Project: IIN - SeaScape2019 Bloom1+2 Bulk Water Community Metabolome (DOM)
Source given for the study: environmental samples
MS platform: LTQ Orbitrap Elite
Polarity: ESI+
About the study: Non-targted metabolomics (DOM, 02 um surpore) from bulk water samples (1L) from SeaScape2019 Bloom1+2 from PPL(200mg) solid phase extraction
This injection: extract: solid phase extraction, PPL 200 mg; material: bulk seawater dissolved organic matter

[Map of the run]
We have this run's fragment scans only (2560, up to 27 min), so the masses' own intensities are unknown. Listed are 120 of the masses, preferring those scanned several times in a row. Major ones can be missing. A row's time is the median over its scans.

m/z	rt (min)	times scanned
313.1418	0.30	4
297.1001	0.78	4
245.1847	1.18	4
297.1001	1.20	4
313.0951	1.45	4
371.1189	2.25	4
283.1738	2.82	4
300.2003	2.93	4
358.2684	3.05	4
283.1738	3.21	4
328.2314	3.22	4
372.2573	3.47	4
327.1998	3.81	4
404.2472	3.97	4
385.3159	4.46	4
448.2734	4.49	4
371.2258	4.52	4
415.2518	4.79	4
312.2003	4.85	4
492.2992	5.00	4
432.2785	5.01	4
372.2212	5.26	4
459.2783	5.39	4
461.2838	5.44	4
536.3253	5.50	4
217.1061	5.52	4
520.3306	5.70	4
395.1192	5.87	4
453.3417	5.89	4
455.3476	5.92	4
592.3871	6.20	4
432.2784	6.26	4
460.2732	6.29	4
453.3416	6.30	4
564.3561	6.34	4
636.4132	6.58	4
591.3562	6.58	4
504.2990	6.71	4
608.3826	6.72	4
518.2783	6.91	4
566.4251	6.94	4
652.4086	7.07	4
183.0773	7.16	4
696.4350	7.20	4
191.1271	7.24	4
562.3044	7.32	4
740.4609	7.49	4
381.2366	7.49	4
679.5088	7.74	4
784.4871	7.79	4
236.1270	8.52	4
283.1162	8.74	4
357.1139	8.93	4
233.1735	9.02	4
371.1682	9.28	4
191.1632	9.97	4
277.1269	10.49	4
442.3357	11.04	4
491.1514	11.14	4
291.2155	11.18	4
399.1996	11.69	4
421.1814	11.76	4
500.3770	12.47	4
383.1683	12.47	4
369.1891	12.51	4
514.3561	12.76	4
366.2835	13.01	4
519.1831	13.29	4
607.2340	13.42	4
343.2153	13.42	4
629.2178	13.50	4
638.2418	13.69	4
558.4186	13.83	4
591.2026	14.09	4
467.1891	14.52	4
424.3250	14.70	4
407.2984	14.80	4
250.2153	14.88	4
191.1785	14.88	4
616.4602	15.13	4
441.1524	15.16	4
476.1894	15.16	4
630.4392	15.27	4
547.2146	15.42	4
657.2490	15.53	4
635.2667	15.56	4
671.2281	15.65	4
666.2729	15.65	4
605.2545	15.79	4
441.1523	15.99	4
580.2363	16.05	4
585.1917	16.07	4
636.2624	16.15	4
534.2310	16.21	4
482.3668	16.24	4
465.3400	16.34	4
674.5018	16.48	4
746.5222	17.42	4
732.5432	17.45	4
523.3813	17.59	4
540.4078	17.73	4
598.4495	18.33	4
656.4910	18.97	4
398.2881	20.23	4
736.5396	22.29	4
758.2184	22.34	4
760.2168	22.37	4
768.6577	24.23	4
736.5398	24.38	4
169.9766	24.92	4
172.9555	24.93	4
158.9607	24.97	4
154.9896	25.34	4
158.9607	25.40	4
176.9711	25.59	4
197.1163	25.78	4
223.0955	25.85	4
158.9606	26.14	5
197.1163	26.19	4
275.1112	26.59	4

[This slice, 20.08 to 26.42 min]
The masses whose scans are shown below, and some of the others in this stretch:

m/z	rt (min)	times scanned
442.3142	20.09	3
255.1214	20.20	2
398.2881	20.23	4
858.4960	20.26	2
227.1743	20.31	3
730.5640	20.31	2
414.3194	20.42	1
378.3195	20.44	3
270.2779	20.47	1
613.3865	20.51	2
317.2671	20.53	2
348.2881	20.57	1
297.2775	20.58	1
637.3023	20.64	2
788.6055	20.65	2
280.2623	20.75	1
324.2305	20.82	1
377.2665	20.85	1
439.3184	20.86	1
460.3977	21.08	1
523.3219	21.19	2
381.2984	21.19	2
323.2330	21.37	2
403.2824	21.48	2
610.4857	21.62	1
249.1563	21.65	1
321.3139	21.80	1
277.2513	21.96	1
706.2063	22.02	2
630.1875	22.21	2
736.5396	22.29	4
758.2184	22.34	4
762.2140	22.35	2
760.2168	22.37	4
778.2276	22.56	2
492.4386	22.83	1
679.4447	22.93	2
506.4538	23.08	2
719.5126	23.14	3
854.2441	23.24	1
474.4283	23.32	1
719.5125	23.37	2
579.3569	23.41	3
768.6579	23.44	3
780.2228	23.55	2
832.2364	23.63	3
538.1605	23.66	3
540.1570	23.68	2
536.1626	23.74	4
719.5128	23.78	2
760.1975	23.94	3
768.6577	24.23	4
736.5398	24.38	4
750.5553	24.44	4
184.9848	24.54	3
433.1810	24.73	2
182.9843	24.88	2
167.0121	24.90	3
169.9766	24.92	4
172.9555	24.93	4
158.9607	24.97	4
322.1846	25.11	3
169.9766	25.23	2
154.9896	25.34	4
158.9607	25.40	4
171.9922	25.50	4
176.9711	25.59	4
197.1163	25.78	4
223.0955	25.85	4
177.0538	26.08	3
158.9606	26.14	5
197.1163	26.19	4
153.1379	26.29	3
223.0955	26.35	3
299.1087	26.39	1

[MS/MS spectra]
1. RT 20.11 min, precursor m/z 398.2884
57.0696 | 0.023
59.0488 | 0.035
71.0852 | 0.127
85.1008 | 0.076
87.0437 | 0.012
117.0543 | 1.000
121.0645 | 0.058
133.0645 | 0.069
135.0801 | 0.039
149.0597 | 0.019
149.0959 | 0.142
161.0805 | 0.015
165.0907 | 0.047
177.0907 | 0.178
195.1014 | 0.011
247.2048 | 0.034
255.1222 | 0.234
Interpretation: Ion formula C22H40NO5+; adduct and structure open. Likely class: Phenol ethers.
Annotated peaks:
- m/z 71.0852 C5H11+
- m/z 85.1008 C6H13+
- m/z 117.0543 C5H9O3+
- m/z 121.0645 C8H9O+
- m/z 133.0645 C9H9O+
- m/z 149.0959 C10H13O+
- m/z 165.0907 C10H13O2+
- m/z 177.0907 C11H13O2+
- m/z 255.1222 C13H19O5+ (loss of C9H21N)

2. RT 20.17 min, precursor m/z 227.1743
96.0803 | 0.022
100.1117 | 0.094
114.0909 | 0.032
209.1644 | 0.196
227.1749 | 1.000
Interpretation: Ion C12H23N2O2+, likely [M+H]+ of C12H22N2O2; structure open.
Chance of each structure for C12H22N2O2 [M+H]+:
- 1,8-diazacyclotetradeca-7,14-diene-7,14-diol, OC1=NCCCCCC(O)=NCCCCC1: 0.41
- 1,8-diazacyclotetradecane-2,7-dione, O=C1CCCCC(=O)NCCCCCCN1: 0.11
- 6-(3,4,5,6-tetrahydro-2H-azepin-7-ylamino)hexanoic acid, O=C(O)CCCCCNC1=NCCCCC1: 0.06
- something else: 0.42
Annotated peaks:
- m/z 96.0803 C6H10N+ (loss of C6H13NO2)
- m/z 100.1117 C6H14N+ (loss of C6H9NO2)
- m/z 114.0909 C6H12NO+ (loss of C6H11NO)
- m/z 209.1644 C12H21N2O+ (loss of H2O)
- m/z 227.1749 precursor

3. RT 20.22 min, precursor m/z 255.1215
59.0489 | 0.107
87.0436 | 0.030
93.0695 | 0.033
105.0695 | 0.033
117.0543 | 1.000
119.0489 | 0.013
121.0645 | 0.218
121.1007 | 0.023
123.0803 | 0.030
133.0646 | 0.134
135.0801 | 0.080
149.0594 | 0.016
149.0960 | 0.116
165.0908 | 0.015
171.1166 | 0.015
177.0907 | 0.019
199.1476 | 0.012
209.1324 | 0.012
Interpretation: Ion formula C13H19O5+; adduct and structure open.
Annotated peaks:
- m/z 59.0489 C3H7O+ (loss of C10H12O4)
- m/z 117.0543 C5H9O3+ (loss of C8H10O2)
- m/z 121.0645 C8H9O+ (loss of C5H10O4)
- m/z 133.0646 C9H9O+ (loss of C4H10O4)
- m/z 135.0801 C9H11O+ (loss of C4H8O4)
- m/z 149.0960 C10H13O+ (loss of C3H6O4)

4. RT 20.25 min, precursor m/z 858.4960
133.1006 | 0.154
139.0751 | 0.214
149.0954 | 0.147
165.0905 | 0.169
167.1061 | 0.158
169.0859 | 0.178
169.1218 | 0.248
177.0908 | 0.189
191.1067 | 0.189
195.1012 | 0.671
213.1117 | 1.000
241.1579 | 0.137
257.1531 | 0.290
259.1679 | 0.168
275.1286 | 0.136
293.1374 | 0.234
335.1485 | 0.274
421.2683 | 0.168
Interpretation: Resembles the [M+NH4]+ spectrum of pectenotoxin 2 (CC1=CC(C)CC2(C)CCC(O2)C23CCC(C)(CC(O2)C2OC(C)(CC2=O)C(O)C2CCC4(CCCC(O4)C(C)C(=O)OC4CC(C5(O)OCCC(C)C5O)OC4C=C1)O2)O3, m/z 876.5104); the precursor differs by -H2O. Ion formula C47H72NO13+. The formula is firmer than the structure.
Annotated peaks:
- m/z 133.1006 C10H13+
- m/z 139.0751 C8H11O2+
- m/z 149.0954 C10H13O+
- m/z 165.0905 C10H13O2+
- m/z 167.1061 C10H15O2+
- m/z 169.1218 C10H17O2+
- m/z 177.0908 C11H13O2+
- m/z 191.1067 C12H15O2+
- m/z 195.1012 C11H15O3+
- m/z 213.1117 C11H17O4+
- m/z 241.1579 C17H21O+
- m/z 257.1531 C17H21O2+
- m/z 259.1679 C17H23O2+
- m/z 293.1374 C16H21O5+
- m/z 335.1485 C18H23O6+

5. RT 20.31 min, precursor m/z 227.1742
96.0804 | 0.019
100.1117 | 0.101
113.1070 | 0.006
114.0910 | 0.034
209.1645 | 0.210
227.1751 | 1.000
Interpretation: Ion formula C12H23N2O2+; adduct and structure open.
Annotated peaks:
- m/z 96.0804 C6H10N+ (loss of C6H13NO2)
- m/z 100.1117 C6H14N+ (loss of C6H9NO2)
- m/z 114.0910 C6H12NO+ (loss of C6H11NO)
- m/z 209.1645 C12H21N2O+ (loss of H2O)
- m/z 227.1751 precursor

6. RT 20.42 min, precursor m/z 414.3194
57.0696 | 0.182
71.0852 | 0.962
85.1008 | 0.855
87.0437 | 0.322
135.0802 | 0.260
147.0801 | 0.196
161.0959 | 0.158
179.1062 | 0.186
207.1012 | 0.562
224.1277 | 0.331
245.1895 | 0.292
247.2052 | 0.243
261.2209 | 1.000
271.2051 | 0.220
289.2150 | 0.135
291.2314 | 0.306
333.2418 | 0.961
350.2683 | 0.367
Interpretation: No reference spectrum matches. Tentative formulas, best first: C23H44NO5+ 0.48. By mass alone: 135.0802 C9H11O+, 87.0437 C4H7O2+, 85.1008 C6H13+, 71.0852 C5H11+, 57.0696 C4H9+.

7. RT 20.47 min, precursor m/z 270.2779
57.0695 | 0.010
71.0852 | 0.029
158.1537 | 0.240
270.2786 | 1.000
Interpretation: Ion C17H36NO+, likely [M+H]+ of C17H35NO; structure open.
Chance of each structure for C17H35NO [M+H]+:
- N-octylnonanamide, CCCCCCCCNC(=O)CCCCCCCC: 0.14
- N,N-dioctylformamide, CCCCCCCCN(C=O)CCCCCCCC: 0.05
- N-(2-ethylhexyl)nonanamide, CCCCCCCCC(=O)NCC(CC)CCCC: 0.03
- something else: 0.78
Annotated peaks:
- m/z 71.0852 C5H11+ (loss of C12H25NO)
- m/z 158.1537 C9H20NO+ (loss of C8H16)
- m/z 270.2786 precursor

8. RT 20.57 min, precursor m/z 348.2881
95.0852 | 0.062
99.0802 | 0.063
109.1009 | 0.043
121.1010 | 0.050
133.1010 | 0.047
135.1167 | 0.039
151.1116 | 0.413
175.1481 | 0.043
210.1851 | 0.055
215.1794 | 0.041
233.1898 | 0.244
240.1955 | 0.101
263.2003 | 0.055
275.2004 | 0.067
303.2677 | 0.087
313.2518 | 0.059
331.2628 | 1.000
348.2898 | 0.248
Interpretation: Ion formula C22H38NO2+; adduct and structure open.
Annotated peaks:
- m/z 95.0852 C7H11+
- m/z 99.0802 C6H11O+
- m/z 109.1009 C8H13+
- m/z 121.1010 C9H13+
- m/z 133.1010 C10H13+
- m/z 151.1116 C10H15O+ (loss of C12H23NO)
- m/z 175.1481 C13H19+ (loss of C9H19NO2)
- m/z 210.1851 C13H24NO+ (loss of C9H14O)
- m/z 215.1794 C16H23+ (loss of C6H15NO2)
- m/z 233.1898 C16H25O+ (loss of C6H13NO)
- m/z 240.1955 C14H26NO2+ (loss of C8H12)
- m/z 263.2003 C17H27O2+ (loss of C5H11N)
- m/z 275.2004 C18H27O2+ (loss of C4H11N)
- m/z 303.2677 C21H35O+ (loss of CH3NO)
- m/z 313.2518 C22H33O+ (loss of H2O + NH3)
- m/z 331.2628 C22H35O2+ (loss of NH3)
- m/z 348.2898 precursor

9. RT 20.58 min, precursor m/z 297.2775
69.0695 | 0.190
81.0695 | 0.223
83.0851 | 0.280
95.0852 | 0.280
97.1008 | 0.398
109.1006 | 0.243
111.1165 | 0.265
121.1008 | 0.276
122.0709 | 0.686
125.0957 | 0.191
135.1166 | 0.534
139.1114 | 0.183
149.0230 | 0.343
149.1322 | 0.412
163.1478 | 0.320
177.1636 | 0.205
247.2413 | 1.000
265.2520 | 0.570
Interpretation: Ion formula C19H37O2+; adduct and structure open.
Annotated peaks:
- m/z 69.0695 C5H9+
- m/z 81.0695 C6H9+
- m/z 83.0851 C6H11+
- m/z 95.0852 C7H11+
- m/z 97.1008 C7H13+
- m/z 109.1006 C8H13+ (loss of C11H24O2)
- m/z 111.1165 C8H15+ (loss of C11H22O2)
- m/z 121.1008 C9H13+
- m/z 125.0957 C8H13O+ (loss of C11H24O)
- m/z 135.1166 C10H15+
- m/z 139.1114 C9H15O+ (loss of C10H22O)
- m/z 149.1322 C11H17+
- m/z 163.1478 C12H19+
- m/z 247.2413 C18H31+
- m/z 265.2520 C18H33O+ (loss of CH4O)

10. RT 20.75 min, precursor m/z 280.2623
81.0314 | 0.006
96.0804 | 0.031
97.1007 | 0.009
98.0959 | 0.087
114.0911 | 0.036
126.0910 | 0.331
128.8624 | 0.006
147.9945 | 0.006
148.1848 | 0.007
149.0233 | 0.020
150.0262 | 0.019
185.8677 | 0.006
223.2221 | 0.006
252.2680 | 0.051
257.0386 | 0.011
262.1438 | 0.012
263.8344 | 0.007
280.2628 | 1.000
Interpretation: Ion formula C18H34NO+; adduct and structure open.
Annotated peaks:
- m/z 96.0804 C6H10N+ (loss of C12H24O)
- m/z 98.0959 C6H12N+ (loss of C12H22O)
- m/z 114.0911 C6H12NO+ (loss of C12H22)
- m/z 126.0910 C7H12NO+ (loss of C11H22)
- m/z 252.2680 C17H34N+ (loss of CO)
- m/z 280.2628 precursor

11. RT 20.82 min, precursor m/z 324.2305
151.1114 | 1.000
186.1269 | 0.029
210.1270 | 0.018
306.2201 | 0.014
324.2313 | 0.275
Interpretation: Ion formula C22H30NO+; adduct and structure open.
Annotated peaks:
- m/z 151.1114 C10H15O+ (loss of C12H15N)
- m/z 324.2313 precursor

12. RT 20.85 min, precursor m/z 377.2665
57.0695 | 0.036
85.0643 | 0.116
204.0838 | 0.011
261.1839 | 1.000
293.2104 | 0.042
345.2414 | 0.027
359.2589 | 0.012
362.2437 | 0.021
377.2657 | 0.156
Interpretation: Best ion formula, uncertain: C23H37O4+.
Annotated peaks:
- m/z 85.0643 C5H9O+
- m/z 261.1839 C17H25O2+ (loss of C6H12O2)
- m/z 293.2104 C18H29O3+ (loss of C5H8O)
- m/z 377.2657 precursor

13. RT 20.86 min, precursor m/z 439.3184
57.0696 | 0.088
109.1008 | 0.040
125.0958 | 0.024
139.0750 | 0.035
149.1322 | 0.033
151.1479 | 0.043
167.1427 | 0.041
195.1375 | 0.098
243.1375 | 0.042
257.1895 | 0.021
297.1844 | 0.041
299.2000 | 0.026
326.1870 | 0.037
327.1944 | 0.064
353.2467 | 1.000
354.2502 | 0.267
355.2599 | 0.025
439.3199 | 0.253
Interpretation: Ion formula C29H43O3+; adduct and structure open.
Annotated peaks:
- m/z 57.0696 C4H9+
- m/z 151.1479 C11H19+
- m/z 167.1427 C11H19O+
- m/z 195.1375 C12H19O2+
- m/z 243.1375 C16H19O2+ (loss of C13H24O)
- m/z 297.1844 C20H25O2+ (loss of C9H18O)
- m/z 327.1944 C21H27O3+ (loss of C8H16)
- m/z 353.2467 C24H33O2+ (loss of C5H10O)
- m/z 439.3199 precursor

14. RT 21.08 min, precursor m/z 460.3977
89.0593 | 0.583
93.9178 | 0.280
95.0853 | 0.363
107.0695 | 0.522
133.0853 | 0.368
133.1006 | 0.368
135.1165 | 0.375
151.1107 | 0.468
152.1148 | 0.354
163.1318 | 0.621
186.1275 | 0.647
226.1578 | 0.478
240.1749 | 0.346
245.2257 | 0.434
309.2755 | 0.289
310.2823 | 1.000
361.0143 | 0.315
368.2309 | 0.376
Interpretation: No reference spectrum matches. No confident formula. By mass alone: 135.1165 C10H15+, 133.1006 C10H13+, 133.0853 C6H13O3+, 107.0695 C4H11O3+, 95.0853 C7H11+, 89.0593 C4H9O2+. Commonly read as 133.0853 (polyethylene glycol unit), 89.0593 (polyethylene glycol unit), though other structures fit.

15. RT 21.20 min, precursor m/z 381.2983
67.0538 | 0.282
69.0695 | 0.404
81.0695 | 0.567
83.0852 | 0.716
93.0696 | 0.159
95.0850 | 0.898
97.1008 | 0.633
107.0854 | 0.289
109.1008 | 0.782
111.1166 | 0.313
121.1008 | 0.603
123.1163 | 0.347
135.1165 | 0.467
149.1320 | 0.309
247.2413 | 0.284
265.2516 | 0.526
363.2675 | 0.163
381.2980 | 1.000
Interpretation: Ion formula C23H41O4+; adduct and structure open. Likely class: Glycerolipids.
Annotated peaks:
- m/z 67.0538 C5H7+
- m/z 69.0695 C5H9+
- m/z 81.0695 C6H9+
- m/z 83.0852 C6H11+
- m/z 93.0696 C7H9+
- m/z 95.0850 C7H11+
- m/z 97.1008 C7H13+
- m/z 107.0854 C8H11+
- m/z 109.1008 C8H13+
- m/z 111.1166 C8H15+
- m/z 121.1008 C9H13+
- m/z 123.1163 C9H15+
- m/z 135.1165 C10H15+
- m/z 149.1320 C11H17+
- m/z 247.2413 C18H31+ (loss of C5H10O4)
- m/z 265.2516 C18H33O+ (loss of C5H8O3)
- m/z 381.2980 precursor

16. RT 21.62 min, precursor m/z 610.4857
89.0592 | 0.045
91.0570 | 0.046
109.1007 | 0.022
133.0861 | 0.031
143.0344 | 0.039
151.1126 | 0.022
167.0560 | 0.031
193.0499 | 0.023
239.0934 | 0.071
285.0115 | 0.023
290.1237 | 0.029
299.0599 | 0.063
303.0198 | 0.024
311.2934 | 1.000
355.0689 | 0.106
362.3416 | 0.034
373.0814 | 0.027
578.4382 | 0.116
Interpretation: Ion C32H68NO9+, likely [M+NH4]+ of C32H64O9; structure open.
Chance of each structure for C32H64O9 [M+NH4]+:
- CCCCCCCCCCCCCCCCCC(=O)OCCOCCOCCOCCOCCOCCOCCO: 0.46
- something else: 0.54
Annotated peaks:
- m/z 311.2934 C20H39O2+

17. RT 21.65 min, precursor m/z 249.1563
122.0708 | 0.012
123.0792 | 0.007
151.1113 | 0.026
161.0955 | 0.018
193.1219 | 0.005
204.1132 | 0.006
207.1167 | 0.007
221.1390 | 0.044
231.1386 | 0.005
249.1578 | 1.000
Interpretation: Ion C12H22N2NaO2+, likely [M+Na]+ of C12H22N2O2; structure open. This ion alone may not settle the call.
Annotated peaks:
- m/z 123.0792 C8H11O+ (loss of C4H11N2NaO)
- m/z 151.1113 C10H15O+ (loss of C2H7N2NaO)
- m/z 161.0955 C11H13O+
- m/z 193.1219 C12H17O2+
- m/z 249.1578 precursor

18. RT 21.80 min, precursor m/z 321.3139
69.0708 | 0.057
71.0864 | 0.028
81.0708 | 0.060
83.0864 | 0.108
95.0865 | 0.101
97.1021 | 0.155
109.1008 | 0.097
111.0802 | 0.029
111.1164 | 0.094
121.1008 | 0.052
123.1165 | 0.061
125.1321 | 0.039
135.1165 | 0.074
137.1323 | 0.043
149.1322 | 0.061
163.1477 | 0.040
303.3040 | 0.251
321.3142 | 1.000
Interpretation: Ion formula C22H41O+; adduct and structure open. Likely class: Fatty Acyls.
Annotated peaks:
- m/z 109.1008 C8H13+
- m/z 111.0802 C7H11O+
- m/z 111.1164 C8H15+
- m/z 121.1008 C9H13+
- m/z 123.1165 C9H15+ (loss of C13H26O)
- m/z 125.1321 C9H17+ (loss of C13H24O)
- m/z 135.1165 C10H15+ (loss of C12H26O)
- m/z 137.1323 C10H17+ (loss of C12H24O)
- m/z 149.1322 C11H17+ (loss of C11H24O)
- m/z 163.1477 C12H19+ (loss of C10H22O)
- m/z 303.3040 C22H39+ (loss of H2O)
- m/z 321.3142 precursor

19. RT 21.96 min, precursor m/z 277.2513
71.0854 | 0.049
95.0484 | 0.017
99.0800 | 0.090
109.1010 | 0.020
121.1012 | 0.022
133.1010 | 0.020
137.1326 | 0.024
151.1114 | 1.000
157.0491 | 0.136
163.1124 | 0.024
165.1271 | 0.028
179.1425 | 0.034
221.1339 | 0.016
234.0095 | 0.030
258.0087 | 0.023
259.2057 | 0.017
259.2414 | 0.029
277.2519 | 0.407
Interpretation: Ion formula C19H33O+; adduct and structure open.
Annotated peaks:
- m/z 71.0854 C5H11+
- m/z 99.0800 C6H11O+ (loss of C13H22)
- m/z 151.1114 C10H15O+ (loss of C9H18)
- m/z 277.2519 precursor

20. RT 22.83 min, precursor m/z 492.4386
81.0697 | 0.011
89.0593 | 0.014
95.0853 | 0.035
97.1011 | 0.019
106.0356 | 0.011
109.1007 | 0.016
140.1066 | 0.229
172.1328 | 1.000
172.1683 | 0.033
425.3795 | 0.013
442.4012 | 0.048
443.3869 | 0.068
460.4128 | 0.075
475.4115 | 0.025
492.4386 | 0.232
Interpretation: Ion formula C31H58NO3+; adduct and structure open.
Annotated peaks:
- m/z 140.1066 C8H14NO+
- m/z 172.1328 C9H18NO2+
- m/z 443.3869 C30H51O2+
- m/z 460.4128 C30H54NO2+ (loss of CH4O)
- m/z 492.4386 precursor

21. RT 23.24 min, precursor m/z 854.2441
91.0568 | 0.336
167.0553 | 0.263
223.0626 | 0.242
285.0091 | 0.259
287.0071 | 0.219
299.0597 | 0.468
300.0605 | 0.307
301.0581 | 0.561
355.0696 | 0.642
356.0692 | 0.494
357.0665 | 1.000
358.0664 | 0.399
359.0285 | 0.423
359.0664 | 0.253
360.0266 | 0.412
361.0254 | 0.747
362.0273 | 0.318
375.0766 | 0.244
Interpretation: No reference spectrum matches. No confident formula.

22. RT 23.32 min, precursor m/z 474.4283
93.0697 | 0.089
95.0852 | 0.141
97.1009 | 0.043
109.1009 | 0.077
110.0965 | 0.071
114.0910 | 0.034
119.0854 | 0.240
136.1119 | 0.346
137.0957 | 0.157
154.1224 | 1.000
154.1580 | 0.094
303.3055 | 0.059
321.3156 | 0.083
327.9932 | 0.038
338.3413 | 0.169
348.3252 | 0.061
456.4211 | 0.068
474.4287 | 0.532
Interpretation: Best ion formula, uncertain: C31H56NO2+.
Annotated peaks:
- m/z 93.0697 C7H9+
- m/z 95.0852 C7H11+
- m/z 97.1009 C7H13+
- m/z 109.1009 C8H13+
- m/z 110.0965 C7H12N+
- m/z 119.0854 C9H11+
- m/z 136.1119 C9H14N+
- m/z 137.0957 C9H13O+
- m/z 154.1224 C9H16NO+
- m/z 154.1580 C10H20N+
- m/z 338.3413 C22H44NO+ (loss of C9H12O)
- m/z 348.3252 C23H42NO+ (loss of C8H14O)
- m/z 474.4287 precursor

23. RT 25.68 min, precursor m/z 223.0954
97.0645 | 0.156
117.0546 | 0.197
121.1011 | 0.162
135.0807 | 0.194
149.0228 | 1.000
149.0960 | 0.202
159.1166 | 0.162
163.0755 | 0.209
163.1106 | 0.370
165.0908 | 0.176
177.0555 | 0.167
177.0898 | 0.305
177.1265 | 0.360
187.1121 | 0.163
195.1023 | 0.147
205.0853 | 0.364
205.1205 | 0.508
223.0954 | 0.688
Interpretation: Ion C12H15O4+, likely [M+H]+ of C12H14O4; structure open.
Chance of each structure for C12H14O4 [M+H]+:
- Diethyl phthalate, CCOC(=O)c1ccccc1C(=O)OCC: 0.18
- Monobutyl phthalate, CCCCOC(=O)c1ccccc1C(=O)O: 0.06
- something else: 0.76
Annotated peaks:
- m/z 97.0645 C6H9O+ (loss of C6H6O3)
- m/z 117.0546 C5H9O3+ (loss of C7H6O)
- m/z 121.1011 C9H13+ (loss of C3H2O4)
- m/z 135.0807 C9H11O+ (loss of C3H4O3)
- m/z 149.0228 C8H5O3+ (loss of C4H10O)
- m/z 149.0960 C10H13O+ (loss of C2H2O3)
- m/z 163.0755 C10H11O2+ (loss of C2H4O2)
- m/z 165.0908 C10H13O2+ (loss of C2H2O2)
- m/z 177.0898 C11H13O2+ (loss of CH2O2)
- m/z 205.0853 C12H13O3+ (loss of H2O)
- m/z 223.0954 precursor

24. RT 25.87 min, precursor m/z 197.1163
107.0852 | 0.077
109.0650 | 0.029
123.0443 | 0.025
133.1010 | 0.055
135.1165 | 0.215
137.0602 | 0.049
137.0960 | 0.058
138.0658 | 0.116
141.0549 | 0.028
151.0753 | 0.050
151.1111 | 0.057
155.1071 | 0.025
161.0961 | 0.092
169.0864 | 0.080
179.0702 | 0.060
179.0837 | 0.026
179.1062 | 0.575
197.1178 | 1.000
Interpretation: Formula C11H16O3, ion [M+H]+. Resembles Loliolide (CC1(C)CC(O)CC2(C)OC(=O)C=C12) but not peak for peak; possibly an isomer. (Organoheterocyclic compounds > Benzofurans).
Annotated peaks:
- m/z 107.0852 C8H11+ (loss of C3H6O3)
- m/z 109.0650 C7H9O+ (loss of C4H8O2)
- m/z 123.0443 C7H7O2+ (loss of C4H10O)
- m/z 133.1010 C10H13+ (loss of CH2O2 + H2O)
- m/z 135.1165 C10H15+ (loss of CH2O3)
- m/z 137.0602 C8H9O2+ (loss of C3H8O)
- m/z 137.0960 C9H13O+ (loss of C2H4O2)
- m/z 151.0753 C9H11O2+ (loss of C2H6O)
- m/z 151.1111 C10H15O+ (loss of CH2O2)
- m/z 161.0961 C11H13O+ (loss of 2 H2O)
- m/z 179.1062 C11H15O2+ (loss of H2O)
- m/z 197.1178 precursor

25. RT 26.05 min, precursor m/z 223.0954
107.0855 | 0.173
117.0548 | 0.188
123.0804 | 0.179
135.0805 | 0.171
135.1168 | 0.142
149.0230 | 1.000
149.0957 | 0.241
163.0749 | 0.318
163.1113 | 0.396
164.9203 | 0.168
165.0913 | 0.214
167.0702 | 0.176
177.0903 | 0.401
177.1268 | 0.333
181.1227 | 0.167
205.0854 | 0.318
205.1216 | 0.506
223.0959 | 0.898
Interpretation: Ion C12H15O4+, likely [M+H]+ of C12H14O4; structure open.
Chance of each structure for C12H14O4 [M+H]+:
- Diethyl phthalate, CCOC(=O)c1ccccc1C(=O)OCC: 0.18
- Monobutyl phthalate, CCCCOC(=O)c1ccccc1C(=O)O: 0.06
- something else: 0.76
Annotated peaks:
- m/z 107.0855 C8H11+ (loss of C4H4O4)
- m/z 117.0548 C5H9O3+ (loss of C7H6O)
- m/z 123.0804 C8H11O+ (loss of C4H4O3)
- m/z 135.0805 C9H11O+ (loss of C3H4O3)
- m/z 135.1168 C10H15+ (loss of C2O4)
- m/z 149.0230 C8H5O3+ (loss of C4H10O)
- m/z 149.0957 C10H13O+ (loss of C2H2O3)
- m/z 163.0749 C10H11O2+ (loss of C2H4O2)
- m/z 165.0913 C10H13O2+ (loss of C2H2O2)
- m/z 167.0702 C9H11O3+ (loss of C3H4O)
- m/z 177.0903 C11H13O2+ (loss of CH2O2)
- m/z 205.0854 C12H13O3+ (loss of H2O)
- m/z 223.0959 precursor

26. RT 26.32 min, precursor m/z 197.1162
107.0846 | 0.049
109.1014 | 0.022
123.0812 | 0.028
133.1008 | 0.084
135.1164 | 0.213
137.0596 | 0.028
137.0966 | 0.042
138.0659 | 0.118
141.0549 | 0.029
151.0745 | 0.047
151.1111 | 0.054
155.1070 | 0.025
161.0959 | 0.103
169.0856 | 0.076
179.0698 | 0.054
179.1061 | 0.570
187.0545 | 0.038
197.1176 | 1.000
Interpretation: Tentative: Loliolide (C11H16O3, [M+H]+), CC1(C)CC(O)CC2(C)OC(=O)C=C12, or a close isomer. Belongs to Organoheterocyclic compounds / Benzofurans.
Annotated peaks:
- m/z 107.0846 C8H11+ (loss of C3H6O3)
- m/z 109.1014 C8H13+ (loss of C3H4O3)
- m/z 133.1008 C10H13+ (loss of CH2O2 + H2O)
- m/z 135.1164 C10H15+ (loss of CH2O3)
- m/z 137.0596 C8H9O2+ (loss of C3H8O)
- m/z 137.0966 C9H13O+ (loss of C2H4O2)
- m/z 151.0745 C9H11O2+ (loss of C2H6O)
- m/z 151.1111 C10H15O+ (loss of CH2O2)
- m/z 161.0959 C11H13O+ (loss of 2 H2O)
- m/z 179.1061 C11H15O2+ (loss of H2O)
- m/z 197.1176 precursor

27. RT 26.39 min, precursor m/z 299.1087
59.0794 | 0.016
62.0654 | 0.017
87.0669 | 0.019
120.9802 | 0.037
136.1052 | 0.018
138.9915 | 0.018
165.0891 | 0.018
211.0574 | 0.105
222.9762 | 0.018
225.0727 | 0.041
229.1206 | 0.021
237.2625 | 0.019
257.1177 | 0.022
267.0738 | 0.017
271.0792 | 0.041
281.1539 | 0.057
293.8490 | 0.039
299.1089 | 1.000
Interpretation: Tentatively Triethyl citrate, CCOC(=O)CC(O)(CC(=O)OCC)C(=O)OCC (C12H20O7, [M+Na]+).

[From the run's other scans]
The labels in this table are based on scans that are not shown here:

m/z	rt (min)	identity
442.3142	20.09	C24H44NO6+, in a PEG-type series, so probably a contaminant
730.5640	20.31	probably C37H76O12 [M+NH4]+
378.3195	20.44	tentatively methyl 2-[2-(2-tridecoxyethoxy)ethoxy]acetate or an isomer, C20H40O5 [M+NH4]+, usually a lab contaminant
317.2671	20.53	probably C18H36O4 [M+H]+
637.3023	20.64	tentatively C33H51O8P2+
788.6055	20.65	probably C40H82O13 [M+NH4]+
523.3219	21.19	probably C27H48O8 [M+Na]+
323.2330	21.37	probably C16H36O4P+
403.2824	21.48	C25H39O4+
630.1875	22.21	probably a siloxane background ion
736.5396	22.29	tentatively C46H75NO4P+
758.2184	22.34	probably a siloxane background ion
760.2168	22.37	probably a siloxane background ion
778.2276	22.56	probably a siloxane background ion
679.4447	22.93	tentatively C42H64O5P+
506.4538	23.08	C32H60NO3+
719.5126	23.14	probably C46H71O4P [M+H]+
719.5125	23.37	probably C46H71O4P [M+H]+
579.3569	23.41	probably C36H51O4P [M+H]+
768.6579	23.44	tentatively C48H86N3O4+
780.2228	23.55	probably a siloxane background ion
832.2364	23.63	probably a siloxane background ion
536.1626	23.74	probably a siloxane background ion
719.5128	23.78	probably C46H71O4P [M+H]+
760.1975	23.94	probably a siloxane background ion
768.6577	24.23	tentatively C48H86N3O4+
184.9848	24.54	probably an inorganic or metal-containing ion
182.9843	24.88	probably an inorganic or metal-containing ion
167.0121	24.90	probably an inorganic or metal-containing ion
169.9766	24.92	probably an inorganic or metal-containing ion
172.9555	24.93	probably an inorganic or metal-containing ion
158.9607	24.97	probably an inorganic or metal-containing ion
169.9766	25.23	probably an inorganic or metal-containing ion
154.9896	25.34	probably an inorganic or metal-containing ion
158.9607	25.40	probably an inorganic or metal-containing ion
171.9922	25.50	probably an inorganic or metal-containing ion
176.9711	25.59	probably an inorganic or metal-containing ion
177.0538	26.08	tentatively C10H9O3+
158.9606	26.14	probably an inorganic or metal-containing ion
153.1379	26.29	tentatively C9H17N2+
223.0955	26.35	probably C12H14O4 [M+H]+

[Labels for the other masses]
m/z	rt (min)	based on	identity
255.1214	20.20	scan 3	C13H19O5+
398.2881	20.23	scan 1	C22H40NO5+, in a PEG-type series, so probably a contaminant
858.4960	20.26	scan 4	C47H72NO13+
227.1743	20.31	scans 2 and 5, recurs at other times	probably C12H22N2O2 [M+H]+ (perhaps background, or a peak's tail)
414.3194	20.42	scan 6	unlabelled
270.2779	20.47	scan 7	probably C17H35NO [M+H]+
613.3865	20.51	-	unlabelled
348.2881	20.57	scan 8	C22H38NO2+
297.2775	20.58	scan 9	C19H37O2+
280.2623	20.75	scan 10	C18H34NO+
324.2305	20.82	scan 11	C22H30NO+
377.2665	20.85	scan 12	tentatively C23H37O4+
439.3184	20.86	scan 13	C29H43O3+
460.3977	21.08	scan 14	unlabelled
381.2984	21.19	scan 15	C23H41O4+
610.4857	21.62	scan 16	probably C32H64O9 [M+NH4]+
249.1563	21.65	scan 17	probably C12H22N2O2 [M+Na]+
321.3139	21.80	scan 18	C22H41O+
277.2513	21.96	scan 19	C19H33O+
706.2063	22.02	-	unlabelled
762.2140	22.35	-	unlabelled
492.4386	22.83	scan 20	C31H58NO3+
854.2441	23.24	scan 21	unlabelled
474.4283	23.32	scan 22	tentatively C31H56NO2+
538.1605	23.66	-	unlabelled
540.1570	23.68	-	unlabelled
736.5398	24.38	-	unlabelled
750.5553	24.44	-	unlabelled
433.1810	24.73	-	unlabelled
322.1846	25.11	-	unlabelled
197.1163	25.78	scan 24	tentatively Loliolide or an isomer, C11H16O3 [M+H]+
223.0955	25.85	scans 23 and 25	probably C12H14O4 [M+H]+
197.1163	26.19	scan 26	tentatively Loliolide or an isomer, C11H16O3 [M+H]+
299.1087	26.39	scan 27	tentatively Triethyl citrate, C12H20O7 [M+Na]+, usually a lab contaminant